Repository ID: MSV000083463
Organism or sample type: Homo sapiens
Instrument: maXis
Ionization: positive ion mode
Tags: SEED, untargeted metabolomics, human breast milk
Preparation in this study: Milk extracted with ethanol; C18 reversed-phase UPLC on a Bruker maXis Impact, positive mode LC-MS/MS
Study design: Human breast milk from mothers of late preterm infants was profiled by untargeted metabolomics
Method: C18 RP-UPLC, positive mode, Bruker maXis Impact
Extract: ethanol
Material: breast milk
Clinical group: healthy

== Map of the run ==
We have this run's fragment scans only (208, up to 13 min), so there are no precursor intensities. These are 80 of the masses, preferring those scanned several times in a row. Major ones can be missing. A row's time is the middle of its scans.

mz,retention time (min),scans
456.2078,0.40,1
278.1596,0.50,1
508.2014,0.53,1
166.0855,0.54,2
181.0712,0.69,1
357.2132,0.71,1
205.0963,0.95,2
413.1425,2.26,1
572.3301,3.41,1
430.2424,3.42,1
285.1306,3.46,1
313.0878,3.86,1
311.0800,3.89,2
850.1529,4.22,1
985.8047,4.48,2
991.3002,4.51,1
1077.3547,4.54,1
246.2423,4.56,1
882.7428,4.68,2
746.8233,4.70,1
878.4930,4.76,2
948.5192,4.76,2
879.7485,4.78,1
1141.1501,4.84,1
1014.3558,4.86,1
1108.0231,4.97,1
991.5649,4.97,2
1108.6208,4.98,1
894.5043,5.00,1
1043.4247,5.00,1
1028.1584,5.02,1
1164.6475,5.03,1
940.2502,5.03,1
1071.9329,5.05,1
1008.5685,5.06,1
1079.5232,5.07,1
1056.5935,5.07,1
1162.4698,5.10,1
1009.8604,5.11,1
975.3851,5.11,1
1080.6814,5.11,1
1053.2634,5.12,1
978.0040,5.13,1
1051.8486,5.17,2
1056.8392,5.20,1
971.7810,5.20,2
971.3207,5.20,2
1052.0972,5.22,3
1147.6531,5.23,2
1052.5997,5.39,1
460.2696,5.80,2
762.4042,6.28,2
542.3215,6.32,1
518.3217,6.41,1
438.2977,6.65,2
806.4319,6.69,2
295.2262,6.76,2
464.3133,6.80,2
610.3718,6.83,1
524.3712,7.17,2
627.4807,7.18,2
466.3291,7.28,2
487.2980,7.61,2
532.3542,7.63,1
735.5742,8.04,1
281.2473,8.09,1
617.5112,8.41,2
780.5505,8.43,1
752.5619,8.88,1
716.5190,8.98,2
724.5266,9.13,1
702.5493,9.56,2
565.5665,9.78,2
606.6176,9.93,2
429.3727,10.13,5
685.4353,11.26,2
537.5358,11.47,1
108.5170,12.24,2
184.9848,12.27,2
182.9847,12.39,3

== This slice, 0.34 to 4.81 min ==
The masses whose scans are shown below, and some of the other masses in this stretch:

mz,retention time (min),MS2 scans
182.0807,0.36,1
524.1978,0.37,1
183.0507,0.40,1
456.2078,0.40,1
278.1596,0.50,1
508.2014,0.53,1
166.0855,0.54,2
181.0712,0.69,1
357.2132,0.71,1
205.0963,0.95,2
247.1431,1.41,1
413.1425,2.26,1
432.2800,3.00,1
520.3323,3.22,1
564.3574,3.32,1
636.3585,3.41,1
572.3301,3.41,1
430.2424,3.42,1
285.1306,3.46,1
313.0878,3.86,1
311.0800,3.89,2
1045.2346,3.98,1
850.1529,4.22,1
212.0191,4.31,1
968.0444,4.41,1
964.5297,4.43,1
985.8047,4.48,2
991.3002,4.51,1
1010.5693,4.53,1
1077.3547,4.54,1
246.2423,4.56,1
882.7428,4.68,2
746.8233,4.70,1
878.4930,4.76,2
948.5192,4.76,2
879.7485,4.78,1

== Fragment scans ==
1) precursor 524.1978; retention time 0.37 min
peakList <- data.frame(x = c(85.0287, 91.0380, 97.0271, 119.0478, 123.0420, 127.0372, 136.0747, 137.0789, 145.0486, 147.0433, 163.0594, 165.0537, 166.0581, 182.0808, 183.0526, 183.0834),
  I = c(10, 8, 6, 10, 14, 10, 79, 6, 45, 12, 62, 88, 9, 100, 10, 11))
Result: Ion formula probably C21H34NO14+. A better scan would help confirm this. Confidence 0.82.

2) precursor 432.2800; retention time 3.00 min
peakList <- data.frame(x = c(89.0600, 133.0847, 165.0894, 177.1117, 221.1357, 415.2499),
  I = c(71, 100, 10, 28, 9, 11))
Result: [M+NH4]+ of C18H38O10, probably Nonaethylene glycol, OCCOCCOCCOCCOCCOCCOCCOCCOCCO. Confidence 0.87. Class: Organooxygen compounds.
Possible structures for C18H38O10 [M+NH4]+ (probability):
- Nonaethylene glycol, OCCOCCOCCOCCOCCOCCOCCOCCOCCO, p=0.87
- other, p=0.13

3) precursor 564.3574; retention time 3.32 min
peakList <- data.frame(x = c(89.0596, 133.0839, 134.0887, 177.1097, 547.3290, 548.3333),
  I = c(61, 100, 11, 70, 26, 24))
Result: The ion is C24H54NO13+. A better scan would help confirm this. Some main peaks are unassigned, so the spectrum may be mixed.

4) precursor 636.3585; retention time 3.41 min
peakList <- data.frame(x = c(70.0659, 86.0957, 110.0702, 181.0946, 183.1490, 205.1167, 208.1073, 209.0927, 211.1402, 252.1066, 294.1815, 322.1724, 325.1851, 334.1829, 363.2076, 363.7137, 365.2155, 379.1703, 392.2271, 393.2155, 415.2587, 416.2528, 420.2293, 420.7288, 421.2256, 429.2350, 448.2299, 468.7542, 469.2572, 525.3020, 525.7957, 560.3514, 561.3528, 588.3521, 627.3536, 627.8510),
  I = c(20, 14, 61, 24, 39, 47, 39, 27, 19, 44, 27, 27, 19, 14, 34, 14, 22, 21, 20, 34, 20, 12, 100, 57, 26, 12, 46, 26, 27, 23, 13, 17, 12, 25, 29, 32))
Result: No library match. No confident formula. Losses from the precursor: CH4S to 588.3521. Fragments with one fitting formula: 86.0957 C5H12N+, 70.0659 C4H8N+.

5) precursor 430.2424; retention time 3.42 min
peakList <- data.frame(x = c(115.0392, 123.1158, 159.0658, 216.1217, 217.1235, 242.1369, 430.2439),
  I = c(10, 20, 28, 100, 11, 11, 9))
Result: Assigned ions: 216.1217 C10H18NO4+, 159.0658 C7H11O4+. [M+H]+ of C21H35NO8, probably COC(=O)CCC(=O)OCCN1C(C)(C)CC(OC(=O)CCC(=O)OC)CC1(C)C. Confidence 0.78. Class: Carboxylic acids and derivatives.
Possible structures for C21H35NO8 [M+H]+ (probability):
- COC(=O)CCC(=O)OCCN1C(C)(C)CC(OC(=O)CCC(=O)OC)CC1(C)C, p=0.78
- other, p=0.22

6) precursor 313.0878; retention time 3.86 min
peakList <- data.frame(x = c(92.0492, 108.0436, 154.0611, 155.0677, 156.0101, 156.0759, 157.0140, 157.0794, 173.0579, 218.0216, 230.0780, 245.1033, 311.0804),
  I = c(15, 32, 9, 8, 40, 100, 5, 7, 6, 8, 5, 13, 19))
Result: [M+H]+ of C12H14N4O4S; a weak lead is Sulfadimethoxine, COc1cc(NS(=O)(=O)c2ccc(N)cc2)nc(OC)n1 or something close to it. The selected precursor is its M+2 isotope peak. Confidence 0.62.

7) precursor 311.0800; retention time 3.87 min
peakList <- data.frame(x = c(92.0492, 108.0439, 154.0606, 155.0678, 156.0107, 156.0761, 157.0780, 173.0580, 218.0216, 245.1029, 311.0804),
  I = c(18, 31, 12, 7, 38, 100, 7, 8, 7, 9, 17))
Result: Fragment formulas: 156.0761 C6H10N3O2+, 156.0107 C6H6NO2S+, 108.0439 C6H6NO+. [M+H]+ of C12H14N4O4S, probably Sulfadimethoxine, COc1cc(NS(=O)(=O)c2ccc(N)cc2)nc(OC)n1. Confidence 0.79. Class: Benzene and substituted derivatives.
Possible structures for C12H14N4O4S [M+H]+ (probability):
- Sulfadimethoxine, COc1cc(NS(=O)(=O)c2ccc(N)cc2)nc(OC)n1, p=0.79
- sulphamoprine, COc1cc(OC)nc(NS(=O)(=O)c2ccc(N)cc2)n1, p=0.09
- Sulfadoxine, COc1ncnc(NS(=O)(=O)c2ccc(N)cc2)c1OC, p=0.05
- other, p=0.07

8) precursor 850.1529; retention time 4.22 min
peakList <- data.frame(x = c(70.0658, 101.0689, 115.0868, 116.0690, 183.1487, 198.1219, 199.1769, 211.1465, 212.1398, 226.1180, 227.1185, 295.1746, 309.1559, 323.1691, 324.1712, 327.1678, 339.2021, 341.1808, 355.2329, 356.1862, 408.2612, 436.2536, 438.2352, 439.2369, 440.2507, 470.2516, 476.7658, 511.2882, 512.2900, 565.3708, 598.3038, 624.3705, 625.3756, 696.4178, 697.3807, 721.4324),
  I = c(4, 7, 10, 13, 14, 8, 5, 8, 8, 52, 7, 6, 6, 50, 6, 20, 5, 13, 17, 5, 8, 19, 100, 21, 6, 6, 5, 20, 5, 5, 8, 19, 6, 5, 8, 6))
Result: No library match. No confident formula. Fragments with one fitting formula: 116.0690 C5H10NO2+, 115.0868 C5H11N2O+.

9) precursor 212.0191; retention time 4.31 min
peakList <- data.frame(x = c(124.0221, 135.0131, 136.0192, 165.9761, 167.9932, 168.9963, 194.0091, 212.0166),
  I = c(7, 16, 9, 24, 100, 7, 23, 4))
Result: Assigned product ions: 194.0091 C9H8NS2+, 167.9932 C7H6NS2+, 165.9761 C7H4NS2+, 124.0221 C6H6NS+. [M+H]+ of C9H9NOS2, probably 2-(1,3-benzothiazol-2-ylsulfanyl)ethanol, OCCSc1nc2ccccc2s1. Confidence 0.73. Class: Benzothiazoles.
Possible structures for C9H9NOS2 [M+H]+ (probability):
- 2-(1,3-benzothiazol-2-ylsulfanyl)ethanol, OCCSc1nc2ccccc2s1, p=0.73
- 1-(1,3-benzothiazol-2-ylsulfanyl)ethanol, CC(O)Sc1nc2ccccc2s1, p=0.03
- 2-(2,1-benzothiazol-3-ylsulfanyl)ethanol, OCCSc1snc2ccccc12, p=0.03
- other, p=0.21

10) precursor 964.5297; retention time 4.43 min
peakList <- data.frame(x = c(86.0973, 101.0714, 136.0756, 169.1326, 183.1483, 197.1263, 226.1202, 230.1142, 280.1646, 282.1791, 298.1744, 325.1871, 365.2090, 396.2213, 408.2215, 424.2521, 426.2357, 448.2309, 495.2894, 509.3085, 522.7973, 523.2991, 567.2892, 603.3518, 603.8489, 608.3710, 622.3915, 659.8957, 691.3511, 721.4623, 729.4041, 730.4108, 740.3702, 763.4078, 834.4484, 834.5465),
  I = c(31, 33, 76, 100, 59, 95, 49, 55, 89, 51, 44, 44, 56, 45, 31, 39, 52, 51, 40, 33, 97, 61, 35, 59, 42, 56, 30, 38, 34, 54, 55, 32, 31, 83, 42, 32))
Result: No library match. No confident formula. Fragments with one fitting formula: 101.0714 C4H9N2O+, 86.0973 C5H12N+.

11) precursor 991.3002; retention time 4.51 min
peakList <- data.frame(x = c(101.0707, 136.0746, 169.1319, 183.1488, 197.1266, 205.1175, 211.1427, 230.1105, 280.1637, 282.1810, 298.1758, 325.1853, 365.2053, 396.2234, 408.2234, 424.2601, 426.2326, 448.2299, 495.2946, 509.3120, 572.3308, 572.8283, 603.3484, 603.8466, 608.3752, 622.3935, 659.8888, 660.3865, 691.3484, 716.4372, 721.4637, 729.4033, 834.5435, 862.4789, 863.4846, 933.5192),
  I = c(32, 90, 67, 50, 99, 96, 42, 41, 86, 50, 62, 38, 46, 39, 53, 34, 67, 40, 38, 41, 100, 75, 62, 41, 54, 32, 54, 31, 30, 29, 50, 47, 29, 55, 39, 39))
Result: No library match. No confident formula. Fragments with one fitting formula: 101.0707 C4H9N2O+.

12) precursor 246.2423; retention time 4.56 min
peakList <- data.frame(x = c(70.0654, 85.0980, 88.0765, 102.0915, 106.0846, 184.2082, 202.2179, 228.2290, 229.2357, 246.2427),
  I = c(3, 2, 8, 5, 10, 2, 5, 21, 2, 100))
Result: The ion is C14H32NO2+. A better scan would help confirm this.

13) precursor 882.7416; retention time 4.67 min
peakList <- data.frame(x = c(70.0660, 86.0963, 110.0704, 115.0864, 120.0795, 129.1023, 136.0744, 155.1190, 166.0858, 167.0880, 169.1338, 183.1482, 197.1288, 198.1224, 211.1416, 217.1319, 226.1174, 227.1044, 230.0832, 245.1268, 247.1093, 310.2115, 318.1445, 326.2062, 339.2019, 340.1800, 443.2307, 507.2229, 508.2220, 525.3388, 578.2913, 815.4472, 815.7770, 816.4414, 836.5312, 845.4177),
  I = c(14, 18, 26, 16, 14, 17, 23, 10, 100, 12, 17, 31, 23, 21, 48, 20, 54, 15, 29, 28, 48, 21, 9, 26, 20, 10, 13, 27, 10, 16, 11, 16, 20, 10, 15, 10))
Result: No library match. No confident formula. Fragments with one fitting formula: 169.1338 C9H17N2O+, 115.0864 C5H11N2O+, 86.0963 C5H12N+, 70.0660 C4H8N+.

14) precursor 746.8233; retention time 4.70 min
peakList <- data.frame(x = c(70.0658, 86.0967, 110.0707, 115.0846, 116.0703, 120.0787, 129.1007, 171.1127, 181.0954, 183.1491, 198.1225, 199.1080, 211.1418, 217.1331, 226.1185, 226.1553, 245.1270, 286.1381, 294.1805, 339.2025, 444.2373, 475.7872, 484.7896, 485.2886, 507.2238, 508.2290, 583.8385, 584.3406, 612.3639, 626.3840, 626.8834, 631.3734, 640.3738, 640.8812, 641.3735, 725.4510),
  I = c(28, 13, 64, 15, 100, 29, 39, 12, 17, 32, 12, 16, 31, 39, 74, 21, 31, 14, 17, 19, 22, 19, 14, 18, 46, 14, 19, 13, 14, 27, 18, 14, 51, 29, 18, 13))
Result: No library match. No confident formula. Fragments with one fitting formula: 116.0703 C5H10NO2+, 86.0967 C5H12N+, 70.0658 C4H8N+.

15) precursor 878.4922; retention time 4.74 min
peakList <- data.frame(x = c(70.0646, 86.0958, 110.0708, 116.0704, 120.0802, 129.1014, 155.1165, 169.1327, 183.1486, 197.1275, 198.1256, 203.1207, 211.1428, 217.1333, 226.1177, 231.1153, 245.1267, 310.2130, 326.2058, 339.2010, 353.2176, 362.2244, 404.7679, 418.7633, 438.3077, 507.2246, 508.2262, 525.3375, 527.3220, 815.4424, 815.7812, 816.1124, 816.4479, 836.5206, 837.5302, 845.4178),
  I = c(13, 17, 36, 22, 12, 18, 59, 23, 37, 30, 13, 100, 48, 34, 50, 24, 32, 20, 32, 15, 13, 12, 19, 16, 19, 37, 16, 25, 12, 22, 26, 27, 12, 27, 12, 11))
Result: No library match. No confident formula. Fragments with one fitting formula: 120.0802 C8H10N+, 116.0704 C5H10NO2+, 86.0958 C5H12N+, 70.0646 C4H8N+.

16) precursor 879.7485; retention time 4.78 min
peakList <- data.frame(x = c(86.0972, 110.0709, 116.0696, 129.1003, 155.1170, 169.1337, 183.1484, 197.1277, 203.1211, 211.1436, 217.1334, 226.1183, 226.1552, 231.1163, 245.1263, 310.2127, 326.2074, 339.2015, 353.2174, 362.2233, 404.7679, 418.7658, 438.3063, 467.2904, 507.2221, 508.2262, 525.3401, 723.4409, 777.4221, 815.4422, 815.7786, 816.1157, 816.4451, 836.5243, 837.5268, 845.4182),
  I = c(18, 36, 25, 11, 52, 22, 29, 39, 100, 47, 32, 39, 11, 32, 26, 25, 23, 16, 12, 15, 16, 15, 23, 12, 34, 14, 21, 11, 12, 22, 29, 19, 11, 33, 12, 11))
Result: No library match. No confident formula. Fragments with one fitting formula: 169.1337 C9H17N2O+, 116.0696 C5H10NO2+, 86.0972 C5H12N+.

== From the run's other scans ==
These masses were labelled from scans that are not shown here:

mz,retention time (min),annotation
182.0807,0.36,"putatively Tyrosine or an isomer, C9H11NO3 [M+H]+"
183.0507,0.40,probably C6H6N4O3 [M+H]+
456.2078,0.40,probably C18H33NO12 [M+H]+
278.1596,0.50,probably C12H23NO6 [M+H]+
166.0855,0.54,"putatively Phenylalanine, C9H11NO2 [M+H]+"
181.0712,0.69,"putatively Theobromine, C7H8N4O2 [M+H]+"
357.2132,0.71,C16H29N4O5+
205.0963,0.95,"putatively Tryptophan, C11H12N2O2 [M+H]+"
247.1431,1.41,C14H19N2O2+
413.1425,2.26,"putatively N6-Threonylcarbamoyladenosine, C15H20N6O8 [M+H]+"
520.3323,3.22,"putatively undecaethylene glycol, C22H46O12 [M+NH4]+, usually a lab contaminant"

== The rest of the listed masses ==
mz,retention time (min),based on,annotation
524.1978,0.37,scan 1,tentatively C21H34NO14+
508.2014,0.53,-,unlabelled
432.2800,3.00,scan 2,"likely Nonaethylene glycol, C18H38O10 [M+NH4]+, usually a lab contaminant"
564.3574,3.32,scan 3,probably C24H54NO13+ (the spectrum may be mixed)
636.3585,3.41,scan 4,unlabelled
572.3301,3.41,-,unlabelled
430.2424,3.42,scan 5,"likely COC(=O)CCC(=O)OCCN1C(C)(C)CC(OC(=O)CCC(=O)OC)CC1(C)C, C21H35NO8 [M+H]+, usually a lab contaminant"
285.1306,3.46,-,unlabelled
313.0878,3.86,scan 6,perhaps an isotope peak of C12H15N4O4S+
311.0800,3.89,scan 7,"likely Sulfadimethoxine, C12H14N4O4S [M+H]+, often an added standard"
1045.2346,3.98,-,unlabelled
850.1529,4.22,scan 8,unlabelled
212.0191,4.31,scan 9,"likely 2-(1,3-benzothiazol-2-ylsulfanyl)ethanol, C9H9NOS2 [M+H]+, usually a lab contaminant"
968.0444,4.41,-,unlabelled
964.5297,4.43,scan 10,unlabelled
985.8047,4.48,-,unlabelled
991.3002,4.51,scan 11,unlabelled
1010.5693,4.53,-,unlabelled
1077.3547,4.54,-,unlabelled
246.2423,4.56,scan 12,probably C14H32NO2+
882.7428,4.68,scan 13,unlabelled
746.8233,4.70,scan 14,unlabelled
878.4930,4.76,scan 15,unlabelled
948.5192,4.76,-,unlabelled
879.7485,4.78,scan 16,unlabelled